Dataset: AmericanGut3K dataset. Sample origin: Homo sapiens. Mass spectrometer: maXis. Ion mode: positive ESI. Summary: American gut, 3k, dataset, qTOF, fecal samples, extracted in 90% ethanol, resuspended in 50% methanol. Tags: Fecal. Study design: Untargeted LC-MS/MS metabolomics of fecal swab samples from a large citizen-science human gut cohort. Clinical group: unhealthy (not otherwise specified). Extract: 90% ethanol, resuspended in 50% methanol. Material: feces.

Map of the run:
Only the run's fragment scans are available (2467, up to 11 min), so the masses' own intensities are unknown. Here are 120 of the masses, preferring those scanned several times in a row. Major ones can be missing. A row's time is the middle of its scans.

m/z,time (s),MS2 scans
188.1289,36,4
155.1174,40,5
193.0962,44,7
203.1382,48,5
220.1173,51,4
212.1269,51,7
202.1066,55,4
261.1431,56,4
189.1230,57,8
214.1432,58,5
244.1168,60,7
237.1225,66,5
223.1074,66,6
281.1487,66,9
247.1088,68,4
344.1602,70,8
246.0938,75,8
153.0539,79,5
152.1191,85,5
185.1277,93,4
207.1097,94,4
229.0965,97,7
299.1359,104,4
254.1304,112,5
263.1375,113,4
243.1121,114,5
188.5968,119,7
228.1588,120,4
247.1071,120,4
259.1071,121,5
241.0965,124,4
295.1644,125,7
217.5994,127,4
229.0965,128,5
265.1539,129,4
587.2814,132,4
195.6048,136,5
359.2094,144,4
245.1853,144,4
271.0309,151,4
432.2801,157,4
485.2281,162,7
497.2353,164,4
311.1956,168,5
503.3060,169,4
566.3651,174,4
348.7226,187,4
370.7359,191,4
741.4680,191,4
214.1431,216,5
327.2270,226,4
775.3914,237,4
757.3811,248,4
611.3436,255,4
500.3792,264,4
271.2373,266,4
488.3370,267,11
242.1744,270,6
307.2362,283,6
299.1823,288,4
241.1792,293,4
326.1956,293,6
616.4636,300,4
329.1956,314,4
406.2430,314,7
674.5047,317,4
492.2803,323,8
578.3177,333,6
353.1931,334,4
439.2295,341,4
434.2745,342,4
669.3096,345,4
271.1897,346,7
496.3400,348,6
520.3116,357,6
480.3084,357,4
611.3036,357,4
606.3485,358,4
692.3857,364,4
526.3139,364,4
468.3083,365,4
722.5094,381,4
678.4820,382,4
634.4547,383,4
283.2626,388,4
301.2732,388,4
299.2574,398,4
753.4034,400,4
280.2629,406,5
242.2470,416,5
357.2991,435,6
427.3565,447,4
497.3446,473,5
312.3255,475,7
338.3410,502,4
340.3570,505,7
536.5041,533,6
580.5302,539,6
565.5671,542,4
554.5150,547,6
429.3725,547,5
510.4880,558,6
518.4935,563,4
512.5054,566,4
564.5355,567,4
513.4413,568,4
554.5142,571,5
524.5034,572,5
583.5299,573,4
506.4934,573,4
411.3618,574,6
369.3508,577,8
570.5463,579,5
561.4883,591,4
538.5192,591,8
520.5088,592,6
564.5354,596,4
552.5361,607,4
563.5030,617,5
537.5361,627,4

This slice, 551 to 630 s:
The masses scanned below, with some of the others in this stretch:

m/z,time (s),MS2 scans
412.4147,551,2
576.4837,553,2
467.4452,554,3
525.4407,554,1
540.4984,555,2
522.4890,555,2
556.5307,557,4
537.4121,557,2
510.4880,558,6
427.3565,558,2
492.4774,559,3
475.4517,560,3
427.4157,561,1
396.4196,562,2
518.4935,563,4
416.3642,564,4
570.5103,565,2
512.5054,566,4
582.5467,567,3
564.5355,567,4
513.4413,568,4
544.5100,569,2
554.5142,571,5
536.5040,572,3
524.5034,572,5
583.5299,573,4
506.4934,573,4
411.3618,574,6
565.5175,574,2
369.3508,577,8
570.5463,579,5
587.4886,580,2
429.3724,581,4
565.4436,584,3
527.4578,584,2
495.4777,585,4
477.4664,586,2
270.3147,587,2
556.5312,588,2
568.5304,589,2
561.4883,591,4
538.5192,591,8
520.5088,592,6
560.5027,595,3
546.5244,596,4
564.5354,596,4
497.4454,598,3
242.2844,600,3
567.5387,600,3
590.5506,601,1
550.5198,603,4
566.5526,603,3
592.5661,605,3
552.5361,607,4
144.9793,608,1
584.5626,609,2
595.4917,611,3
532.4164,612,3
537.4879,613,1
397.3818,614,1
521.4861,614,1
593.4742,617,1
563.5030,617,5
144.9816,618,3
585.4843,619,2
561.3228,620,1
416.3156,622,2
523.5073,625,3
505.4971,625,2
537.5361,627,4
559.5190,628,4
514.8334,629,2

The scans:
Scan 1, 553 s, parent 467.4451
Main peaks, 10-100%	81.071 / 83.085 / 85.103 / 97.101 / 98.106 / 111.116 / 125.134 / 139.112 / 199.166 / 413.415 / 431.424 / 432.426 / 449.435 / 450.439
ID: Ion C30H59O3+, likely [M+H]+ of C30H58O3; structure open.
Peak formulas, by exact mass: 81.071 C6H9+; 83.085 C6H11+; 97.101 C7H13+; 111.116 C8H15+; 413.415 C30H53+ loss of 3 H2O; 431.424 C30H55O+ loss of 2 H2O; 449.435 C30H57O2+ loss of H2O

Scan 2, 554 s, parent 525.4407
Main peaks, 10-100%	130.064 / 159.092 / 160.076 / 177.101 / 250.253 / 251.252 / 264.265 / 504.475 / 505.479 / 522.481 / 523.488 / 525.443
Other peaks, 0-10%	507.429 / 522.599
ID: Probably FA 24:1 amide of serotonin, C34H56N2O2, as [M+H]+.
Peak formulas, by exact mass: 130.064 C9H8N+; 159.092 C10H11N2+; 160.076 C10H10NO+; 177.101 C10H13N2O+; 250.253 C17H32N+; 507.429 C34H55N2O+ loss of H2O; 525.443 precursor

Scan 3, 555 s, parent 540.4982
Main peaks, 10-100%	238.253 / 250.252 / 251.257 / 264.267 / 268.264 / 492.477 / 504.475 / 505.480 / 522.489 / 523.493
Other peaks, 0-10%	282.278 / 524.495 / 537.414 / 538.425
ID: The ion is C33H66NO4+.
Peak formulas, by exact mass: 238.253 C16H32N+; 250.252 C17H32N+; 264.267 C18H34N+; 268.264 C17H34NO+; 282.278 C18H36NO+; 492.477 C32H62NO2+ loss of CH4O2; 504.475 C33H62NO2+ loss of 2 H2O; 522.489 C33H64NO3+ loss of H2O

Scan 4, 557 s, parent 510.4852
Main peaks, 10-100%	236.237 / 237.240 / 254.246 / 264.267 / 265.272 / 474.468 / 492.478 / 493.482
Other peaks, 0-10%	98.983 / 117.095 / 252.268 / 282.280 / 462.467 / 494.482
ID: [M+H]+ of Cer 32:1;O2, C32H63NO3 (rule-based lipid annotation). Sum composition; the individual chains are not resolved.
Peak formulas, by exact mass: 236.237 C16H30N+; 252.268 C17H34N+; 254.246 C16H32NO+; 264.267 C18H34N+; 282.280 C18H36NO+; 462.467 C31H60NO+ loss of CH4O2; 474.468 C32H60NO+ loss of 2 H2O; 492.478 C32H62NO2+ loss of H2O

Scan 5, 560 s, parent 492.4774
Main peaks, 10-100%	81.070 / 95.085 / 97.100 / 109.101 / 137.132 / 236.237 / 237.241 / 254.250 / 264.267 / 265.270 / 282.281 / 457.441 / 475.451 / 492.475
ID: Comes out with scan 4, and together they fit one molecule, C32H63NO3, as [M+H]+ there and [M+H-H2O]+ here. The ion is then C32H62NO2+.
Peak formulas, by exact mass: 81.070 C6H9+; 95.085 C7H11+; 109.101 C8H13+; 137.132 C10H17+; 236.237 C16H30N+; 264.267 C18H34N+; 457.441 C32H57O+ loss of H2O + NH3; 475.451 C32H59O2+ loss of NH3; 492.475 precursor

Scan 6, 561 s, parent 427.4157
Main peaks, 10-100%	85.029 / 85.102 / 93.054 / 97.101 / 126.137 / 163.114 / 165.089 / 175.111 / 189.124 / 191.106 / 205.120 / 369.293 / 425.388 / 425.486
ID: Fragments with one fitting formula: 97.101 C7H13+, 93.054 C3H9O3+, 85.102 C6H13+, 85.029 C4H5O2+.

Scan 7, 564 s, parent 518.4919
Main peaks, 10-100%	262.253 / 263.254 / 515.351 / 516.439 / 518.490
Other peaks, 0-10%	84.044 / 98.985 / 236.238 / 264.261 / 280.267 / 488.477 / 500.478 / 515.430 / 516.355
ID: The ion is C34H64NO2+.
Peak formulas, by exact mass: 84.044 C4H6NO+; 262.253 C18H32N+; 518.490 precursor

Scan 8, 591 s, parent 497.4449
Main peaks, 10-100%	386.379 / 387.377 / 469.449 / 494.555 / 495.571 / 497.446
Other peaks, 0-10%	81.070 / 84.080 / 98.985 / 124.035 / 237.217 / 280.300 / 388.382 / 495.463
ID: Losses from the precursor: CO to 469.449. Fragments with one fitting formula: 84.080 C5H10N+, 81.070 C6H9+. Possible markers: 84.080 (lysine or pipecolate immonium).

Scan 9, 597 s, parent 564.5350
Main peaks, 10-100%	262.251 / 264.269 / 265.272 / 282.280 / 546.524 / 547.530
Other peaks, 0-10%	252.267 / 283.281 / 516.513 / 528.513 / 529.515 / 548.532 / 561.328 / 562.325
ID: Lipid: Cer 18:1;O2/18:1 (C36H69NO3, [M+H]+). Double-bond positions are not determined.
Peak formulas, by exact mass: 252.267 C17H34N+; 262.251 C18H32N+; 264.269 C18H34N+; 528.513 C36H66NO+ loss of 2 H2O; 546.524 C36H68NO2+ loss of H2O

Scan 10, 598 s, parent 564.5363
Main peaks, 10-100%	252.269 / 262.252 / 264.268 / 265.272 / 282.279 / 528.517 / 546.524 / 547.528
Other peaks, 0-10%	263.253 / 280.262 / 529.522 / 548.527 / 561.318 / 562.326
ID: Lipid: Cer 18:1;O2/18:1 (C36H69NO3, [M+H]+).
Peak formulas, by exact mass: 252.269 C17H34N+; 262.252 C18H32N+; 264.268 C18H34N+; 280.262 C18H34NO+; 282.279 C18H36NO+; 546.524 C36H68NO2+ loss of H2O

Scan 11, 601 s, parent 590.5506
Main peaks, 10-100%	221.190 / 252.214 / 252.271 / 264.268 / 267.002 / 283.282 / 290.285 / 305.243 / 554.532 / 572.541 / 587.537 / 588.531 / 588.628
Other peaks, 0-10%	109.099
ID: Probably Cer 38:3;O2, C38H71NO3, as [M+H]+.
Peak formulas, by exact mass: 221.190 C15H25O+; 264.268 C18H34N+; 290.285 C20H36N+; 572.541 C38H70NO2+ loss of H2O

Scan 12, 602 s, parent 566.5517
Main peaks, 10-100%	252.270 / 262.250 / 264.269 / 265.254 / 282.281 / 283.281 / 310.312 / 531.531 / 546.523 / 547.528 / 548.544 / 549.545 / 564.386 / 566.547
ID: The ion is C36H72NO3+.

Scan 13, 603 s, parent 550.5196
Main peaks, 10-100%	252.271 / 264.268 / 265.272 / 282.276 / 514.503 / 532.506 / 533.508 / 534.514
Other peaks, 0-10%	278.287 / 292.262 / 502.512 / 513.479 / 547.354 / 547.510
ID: ceramide; Cer 18:1;O2/17:1; C35H67NO3; [M+H]+. Double-bond positions are not determined.
Peak formulas, by exact mass: 264.268 C18H34N+; 292.262 C19H34NO+; 532.506 C35H66NO2+ loss of H2O

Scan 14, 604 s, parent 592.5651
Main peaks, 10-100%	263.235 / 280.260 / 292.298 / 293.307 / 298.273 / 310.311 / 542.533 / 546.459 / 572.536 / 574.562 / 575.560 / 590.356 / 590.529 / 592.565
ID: Best ion formula, uncertain: C38H74NO3+.

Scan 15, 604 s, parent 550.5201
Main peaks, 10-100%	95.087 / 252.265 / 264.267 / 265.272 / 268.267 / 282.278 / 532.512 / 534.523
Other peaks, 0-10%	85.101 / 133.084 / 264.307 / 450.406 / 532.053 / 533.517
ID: Level 3: Cer 18:1;O2/17:1 | C35H67NO3 | [M+H]+. Double-bond positions are not determined.
Peak formulas, by exact mass: 85.101 C6H13+; 264.267 C18H34N+; 282.278 C18H36NO+

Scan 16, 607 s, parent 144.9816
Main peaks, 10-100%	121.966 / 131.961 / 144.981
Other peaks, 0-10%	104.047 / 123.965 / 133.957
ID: Reads as inorganic or metal-containing ion.

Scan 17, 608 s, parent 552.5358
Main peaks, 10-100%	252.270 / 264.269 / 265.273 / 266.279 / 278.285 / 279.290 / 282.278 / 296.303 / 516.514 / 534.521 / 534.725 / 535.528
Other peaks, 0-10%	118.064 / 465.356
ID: Lipid: Cer 35:1;O2 (C35H69NO3, [M+H]+). Sum composition; the individual chains are not resolved.
Peak formulas, by exact mass: 118.064 C8H8N+; 264.269 C18H34N+; 278.285 C19H36N+; 282.278 C18H36NO+; 516.514 C35H66NO+ loss of 2 H2O; 534.521 C35H68NO2+ loss of H2O

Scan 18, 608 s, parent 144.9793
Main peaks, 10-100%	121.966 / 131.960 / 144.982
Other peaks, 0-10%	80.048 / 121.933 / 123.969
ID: Reads as inorganic or metal-containing ion. A better scan would help confirm this.

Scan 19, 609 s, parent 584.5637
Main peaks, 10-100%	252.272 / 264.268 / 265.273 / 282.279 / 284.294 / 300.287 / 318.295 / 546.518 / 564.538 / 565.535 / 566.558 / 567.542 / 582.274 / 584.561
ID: Best ion formula, uncertain: C36H74NO4+. A better scan would help confirm this.

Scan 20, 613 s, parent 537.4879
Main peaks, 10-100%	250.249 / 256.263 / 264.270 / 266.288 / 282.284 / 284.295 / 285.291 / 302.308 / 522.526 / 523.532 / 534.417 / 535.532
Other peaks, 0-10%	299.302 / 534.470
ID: The ion is C34H65O4+. A better scan would help confirm this. Much of the strong signal is not assigned to this ion.

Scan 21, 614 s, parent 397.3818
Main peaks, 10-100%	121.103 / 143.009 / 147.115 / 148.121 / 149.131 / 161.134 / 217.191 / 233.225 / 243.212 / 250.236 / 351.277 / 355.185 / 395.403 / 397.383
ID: The ion is C29H49+. A better scan would help confirm this.

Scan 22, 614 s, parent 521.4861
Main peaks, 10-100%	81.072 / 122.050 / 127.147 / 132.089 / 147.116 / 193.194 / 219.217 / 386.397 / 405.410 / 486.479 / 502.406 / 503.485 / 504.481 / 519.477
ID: Fragments with one fitting formula: 147.116 C11H15+, 127.147 C9H19+.

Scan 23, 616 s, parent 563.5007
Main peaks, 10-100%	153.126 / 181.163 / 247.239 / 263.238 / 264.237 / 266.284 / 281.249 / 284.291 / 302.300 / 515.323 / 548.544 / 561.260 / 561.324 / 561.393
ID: The ion is C36H67O4+. A better scan would help confirm this. Much of the strong signal is not assigned to this ion.

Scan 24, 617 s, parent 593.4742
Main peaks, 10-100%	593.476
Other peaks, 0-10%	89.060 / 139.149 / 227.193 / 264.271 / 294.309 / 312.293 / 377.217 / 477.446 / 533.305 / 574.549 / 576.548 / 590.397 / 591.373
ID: Best ion formula, uncertain: C36H65O6+. A better scan would help confirm this.

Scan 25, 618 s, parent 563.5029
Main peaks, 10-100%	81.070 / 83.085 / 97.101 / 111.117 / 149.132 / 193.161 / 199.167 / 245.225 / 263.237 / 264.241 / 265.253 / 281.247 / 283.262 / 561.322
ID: The ion is C36H67O4+. Likely class: Fatty Acyls.
Peak formulas, by exact mass: 81.070 C6H9+; 83.085 C6H11+; 97.101 C7H13+; 111.117 C8H15+; 149.132 C11H17+; 245.225 C18H29+; 263.237 C18H31O+; 265.253 C18H33O+; 281.247 C18H33O2+; 283.262 C18H35O2+

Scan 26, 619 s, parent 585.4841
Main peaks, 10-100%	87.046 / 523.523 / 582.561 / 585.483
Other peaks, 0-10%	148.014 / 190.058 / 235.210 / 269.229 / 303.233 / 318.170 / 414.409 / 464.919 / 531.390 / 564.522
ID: The ion is C36H66NaO4+. This ion alone may not settle the call.

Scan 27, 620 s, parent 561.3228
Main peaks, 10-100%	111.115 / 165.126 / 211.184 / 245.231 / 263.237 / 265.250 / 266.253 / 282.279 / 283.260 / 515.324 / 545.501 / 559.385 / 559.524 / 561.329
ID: Unassigned.

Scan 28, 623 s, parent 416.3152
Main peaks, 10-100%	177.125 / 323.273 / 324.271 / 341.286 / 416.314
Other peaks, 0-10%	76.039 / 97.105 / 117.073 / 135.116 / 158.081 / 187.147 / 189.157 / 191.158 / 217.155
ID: The ion is C26H42NO3+.

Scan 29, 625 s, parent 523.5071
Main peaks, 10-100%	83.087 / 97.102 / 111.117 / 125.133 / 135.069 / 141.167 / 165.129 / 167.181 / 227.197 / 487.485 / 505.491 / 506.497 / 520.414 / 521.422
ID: Best ion formula, uncertain: C34H67O3+.

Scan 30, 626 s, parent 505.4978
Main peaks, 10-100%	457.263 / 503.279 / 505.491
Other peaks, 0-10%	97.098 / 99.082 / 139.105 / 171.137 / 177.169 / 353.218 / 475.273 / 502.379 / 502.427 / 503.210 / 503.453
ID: Best ion formula, uncertain: C34H65O2+. This ion alone may not settle the call. Much of the strong signal is not assigned to this ion.

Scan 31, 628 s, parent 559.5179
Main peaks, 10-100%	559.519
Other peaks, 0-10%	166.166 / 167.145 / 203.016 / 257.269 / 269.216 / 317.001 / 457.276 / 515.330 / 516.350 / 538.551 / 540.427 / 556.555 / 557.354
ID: Not annotated.

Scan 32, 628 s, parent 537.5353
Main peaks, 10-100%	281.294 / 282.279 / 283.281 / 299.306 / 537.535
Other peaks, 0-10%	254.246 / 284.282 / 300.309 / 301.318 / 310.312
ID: [M+H]+ of C34H68N2O2; a weak lead is N-[2-(hexadecanoylamino)ethyl]hexadecanamide, CCCCCCCCCCCCCCCC(=O)NCCNC(=O)CCCCCCCCCCCCCCC or something close to it. Likely class: Fatty Acyls.
Peak formulas, by exact mass: 281.294 C18H37N2+; 282.279 C18H36NO+; 299.306 C18H39N2O+; 537.535 precursor

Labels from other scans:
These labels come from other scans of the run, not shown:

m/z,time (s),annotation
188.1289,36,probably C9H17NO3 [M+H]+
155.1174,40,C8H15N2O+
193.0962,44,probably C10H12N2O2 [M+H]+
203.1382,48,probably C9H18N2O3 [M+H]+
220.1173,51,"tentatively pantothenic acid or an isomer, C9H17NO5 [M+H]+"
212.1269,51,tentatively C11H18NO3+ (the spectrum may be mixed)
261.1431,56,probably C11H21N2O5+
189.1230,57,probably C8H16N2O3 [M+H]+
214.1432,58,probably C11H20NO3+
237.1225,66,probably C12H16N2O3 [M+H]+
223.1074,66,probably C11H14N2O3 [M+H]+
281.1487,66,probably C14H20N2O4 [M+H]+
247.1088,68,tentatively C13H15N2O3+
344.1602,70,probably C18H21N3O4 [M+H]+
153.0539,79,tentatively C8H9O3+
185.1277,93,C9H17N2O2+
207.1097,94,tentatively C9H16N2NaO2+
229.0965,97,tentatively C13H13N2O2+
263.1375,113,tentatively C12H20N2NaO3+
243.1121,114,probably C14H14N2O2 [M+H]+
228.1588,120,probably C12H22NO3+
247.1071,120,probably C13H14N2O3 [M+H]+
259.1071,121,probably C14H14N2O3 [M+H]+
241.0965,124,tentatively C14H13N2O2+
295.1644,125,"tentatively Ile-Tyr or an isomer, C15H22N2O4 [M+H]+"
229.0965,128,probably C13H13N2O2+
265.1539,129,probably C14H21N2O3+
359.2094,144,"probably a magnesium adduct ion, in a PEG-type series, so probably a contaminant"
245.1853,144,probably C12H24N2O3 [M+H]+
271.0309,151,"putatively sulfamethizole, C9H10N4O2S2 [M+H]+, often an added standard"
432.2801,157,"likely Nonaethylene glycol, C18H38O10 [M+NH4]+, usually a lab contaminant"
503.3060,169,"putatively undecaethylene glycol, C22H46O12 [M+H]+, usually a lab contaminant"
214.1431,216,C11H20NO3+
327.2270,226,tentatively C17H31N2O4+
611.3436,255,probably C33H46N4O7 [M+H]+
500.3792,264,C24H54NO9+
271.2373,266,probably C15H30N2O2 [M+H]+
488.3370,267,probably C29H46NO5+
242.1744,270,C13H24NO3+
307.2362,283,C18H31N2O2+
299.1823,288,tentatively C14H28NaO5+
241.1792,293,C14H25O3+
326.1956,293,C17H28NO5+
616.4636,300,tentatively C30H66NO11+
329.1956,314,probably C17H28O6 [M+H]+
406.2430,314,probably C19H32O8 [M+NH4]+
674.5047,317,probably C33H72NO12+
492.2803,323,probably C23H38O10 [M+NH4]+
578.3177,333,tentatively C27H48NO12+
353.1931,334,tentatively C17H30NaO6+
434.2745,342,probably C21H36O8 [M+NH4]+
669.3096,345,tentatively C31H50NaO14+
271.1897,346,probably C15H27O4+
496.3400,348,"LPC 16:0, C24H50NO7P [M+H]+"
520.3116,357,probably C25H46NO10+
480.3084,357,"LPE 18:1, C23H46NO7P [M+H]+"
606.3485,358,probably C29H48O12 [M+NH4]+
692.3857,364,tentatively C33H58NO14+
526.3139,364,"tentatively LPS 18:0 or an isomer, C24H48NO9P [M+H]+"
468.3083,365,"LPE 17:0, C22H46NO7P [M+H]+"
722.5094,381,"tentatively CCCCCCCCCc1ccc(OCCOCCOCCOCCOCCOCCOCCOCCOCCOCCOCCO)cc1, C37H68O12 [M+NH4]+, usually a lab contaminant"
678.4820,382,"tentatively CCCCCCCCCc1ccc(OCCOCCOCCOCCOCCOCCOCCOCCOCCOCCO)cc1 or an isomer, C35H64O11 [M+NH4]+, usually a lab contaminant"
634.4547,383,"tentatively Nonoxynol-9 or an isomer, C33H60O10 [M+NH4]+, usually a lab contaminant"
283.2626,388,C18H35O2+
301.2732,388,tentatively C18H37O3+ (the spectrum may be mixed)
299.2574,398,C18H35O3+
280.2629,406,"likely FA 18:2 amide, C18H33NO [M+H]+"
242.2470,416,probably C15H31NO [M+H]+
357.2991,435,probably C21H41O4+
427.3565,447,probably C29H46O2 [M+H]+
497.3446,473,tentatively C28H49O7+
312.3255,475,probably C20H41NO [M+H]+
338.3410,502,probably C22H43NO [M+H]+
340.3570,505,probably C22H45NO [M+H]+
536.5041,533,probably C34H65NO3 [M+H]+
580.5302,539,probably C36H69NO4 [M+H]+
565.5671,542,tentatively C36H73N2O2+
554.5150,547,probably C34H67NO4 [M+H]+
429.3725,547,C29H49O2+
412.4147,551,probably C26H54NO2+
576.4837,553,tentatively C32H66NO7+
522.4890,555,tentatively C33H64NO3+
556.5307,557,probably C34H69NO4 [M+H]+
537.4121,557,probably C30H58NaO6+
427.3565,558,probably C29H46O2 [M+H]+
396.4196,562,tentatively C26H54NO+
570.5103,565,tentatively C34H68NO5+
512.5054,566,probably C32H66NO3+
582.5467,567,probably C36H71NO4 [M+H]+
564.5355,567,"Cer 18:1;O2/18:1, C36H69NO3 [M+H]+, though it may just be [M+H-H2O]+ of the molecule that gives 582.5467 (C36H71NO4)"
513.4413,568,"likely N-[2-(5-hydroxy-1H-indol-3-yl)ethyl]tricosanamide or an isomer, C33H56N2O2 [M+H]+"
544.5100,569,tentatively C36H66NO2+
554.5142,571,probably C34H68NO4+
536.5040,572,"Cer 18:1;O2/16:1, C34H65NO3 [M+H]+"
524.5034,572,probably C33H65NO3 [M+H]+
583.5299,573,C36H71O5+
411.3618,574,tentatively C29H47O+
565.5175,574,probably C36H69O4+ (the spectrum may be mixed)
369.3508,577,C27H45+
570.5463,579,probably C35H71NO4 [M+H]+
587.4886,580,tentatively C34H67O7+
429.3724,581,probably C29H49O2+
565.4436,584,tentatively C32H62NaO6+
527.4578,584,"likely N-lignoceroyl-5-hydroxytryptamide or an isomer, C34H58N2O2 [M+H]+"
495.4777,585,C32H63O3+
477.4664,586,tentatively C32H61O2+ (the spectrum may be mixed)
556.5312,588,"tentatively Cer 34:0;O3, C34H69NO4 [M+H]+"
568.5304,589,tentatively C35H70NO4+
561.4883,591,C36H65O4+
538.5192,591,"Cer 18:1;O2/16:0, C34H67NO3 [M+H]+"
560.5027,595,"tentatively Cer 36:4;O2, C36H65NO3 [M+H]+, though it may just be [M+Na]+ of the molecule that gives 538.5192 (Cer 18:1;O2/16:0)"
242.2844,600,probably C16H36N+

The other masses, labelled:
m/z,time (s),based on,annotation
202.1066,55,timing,probably [M+H-H2O]+ of the molecule that gives 220.1173 (tentatively pantothenic acid or an isomer)
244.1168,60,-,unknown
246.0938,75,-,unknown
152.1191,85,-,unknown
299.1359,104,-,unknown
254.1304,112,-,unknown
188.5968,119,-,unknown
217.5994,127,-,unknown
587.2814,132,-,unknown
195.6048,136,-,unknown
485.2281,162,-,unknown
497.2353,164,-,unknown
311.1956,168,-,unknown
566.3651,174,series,"likely a PEG-type polymer or detergent, one of a series with steps of C2H4O"
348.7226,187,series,"likely a PEG-type polymer or detergent, one of a series with steps of C2H4O"
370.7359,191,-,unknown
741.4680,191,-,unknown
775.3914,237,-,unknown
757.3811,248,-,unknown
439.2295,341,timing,probably [M+Na]+ of the molecule that gives 434.2745 (C21H36O8)
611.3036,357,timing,probably [M+Na]+ of the molecule that gives 606.3485 (C29H48O12)
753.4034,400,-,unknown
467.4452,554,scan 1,probably C30H58O3 [M+H]+
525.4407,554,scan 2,"likely FA 24:1 amide of serotonin, C34H56N2O2 [M+H]+"
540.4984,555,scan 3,C33H66NO4+
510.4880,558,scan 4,"Cer 32:1;O2, C32H63NO3 [M+H]+"
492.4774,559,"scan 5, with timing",probably [M+H-H2O]+ of the molecule that gives 510.4880 (Cer 32:1;O2)
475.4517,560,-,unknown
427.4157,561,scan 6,unknown
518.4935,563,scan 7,C34H64NO2+
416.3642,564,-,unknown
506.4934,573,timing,probably [M+H-H2O]+ of the molecule that gives 524.5034 (C33H65NO3)
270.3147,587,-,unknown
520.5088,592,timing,probably [M+H-H2O]+ of the molecule that gives 538.5192 (Cer 18:1;O2/16:0)
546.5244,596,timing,probably [M+H-H2O]+ of the molecule that gives 564.5354 (Cer 18:1;O2/18:1)
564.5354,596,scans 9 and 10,"Cer 18:1;O2/18:1, C36H69NO3 [M+H]+"
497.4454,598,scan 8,unknown
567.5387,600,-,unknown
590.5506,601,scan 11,"likely Cer 38:3;O2, C38H71NO3 [M+H]+"
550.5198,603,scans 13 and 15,"Cer 18:1;O2/17:1, C35H67NO3 [M+H]+"
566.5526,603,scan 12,probably C36H72NO3+
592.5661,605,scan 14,tentatively C38H74NO3+
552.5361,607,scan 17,"Cer 35:1;O2, C35H69NO3 [M+H]+"
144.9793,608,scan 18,probably an inorganic or metal-containing ion
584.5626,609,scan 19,tentatively C36H74NO4+
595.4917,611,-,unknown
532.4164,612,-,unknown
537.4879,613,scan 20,probably C34H65O4+ (the spectrum may be mixed)
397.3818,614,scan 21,probably C29H49+
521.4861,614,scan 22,unknown
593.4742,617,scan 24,tentatively C36H65O6+
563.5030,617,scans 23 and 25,probably C36H67O4+ (the spectrum may be mixed)
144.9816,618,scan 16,probably an inorganic or metal-containing ion
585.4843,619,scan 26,probably C36H66NaO4+
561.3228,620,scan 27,unknown
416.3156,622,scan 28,probably C26H42NO3+
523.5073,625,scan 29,tentatively C34H67O3+
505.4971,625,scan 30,tentatively C34H65O2+ (the spectrum may be mixed)
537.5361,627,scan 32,"tentatively N-[2-(hexadecanoylamino)ethyl]hexadecanamide or an isomer, C34H68N2O2 [M+H]+, usually a lab contaminant"
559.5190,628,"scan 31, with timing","probably [M+Na]+ of the molecule that gives 537.5361 (tentatively N-[2-(hexadecanoylamino)ethyl]hexadecanamide or an isomer), usually a lab contaminant"
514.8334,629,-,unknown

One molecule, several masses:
- At 51 s, 2 masses probably come from one molecule, tentatively pantothenic acid or an isomer (C9H17NO5): 220.1173 [M+H]+ and 202.1066 [M+H-H2O]+.
- At 342 s, 2 masses probably come from one molecule, C21H36O8: 434.2745 [M+NH4]+ and 439.2295 [M+Na]+.
- At 358 s, 2 masses probably come from one molecule, C29H48O12: 606.3485 [M+NH4]+ and 611.3036 [M+Na]+.
- At 558 s, 2 masses probably come from one molecule, Cer 32:1;O2 (C32H63NO3): 510.4880 [M+H]+ and 492.4774 [M+H-H2O]+.
- At 572 s, 2 masses probably come from one molecule, C33H65NO3: 524.5034 [M+H]+ and 506.4934 [M+H-H2O]+.
- At 591 s, 2 masses probably come from one molecule, Cer 18:1;O2/16:0 (C34H67NO3): 538.5192 [M+H]+ and 520.5088 [M+H-H2O]+.
- At 596 s, 2 masses probably come from one molecule, Cer 18:1;O2/18:1 (C36H69NO3): 564.5354 [M+H]+ and 546.5244 [M+H-H2O]+.
- At 627 s, 2 masses probably come from one molecule, tentatively N-[2-(hexadecanoylamino)ethyl]hexadecanamide or an isomer (C34H68N2O2), usually a lab contaminant: 537.5361 [M+H]+ and 559.5190 [M+Na]+.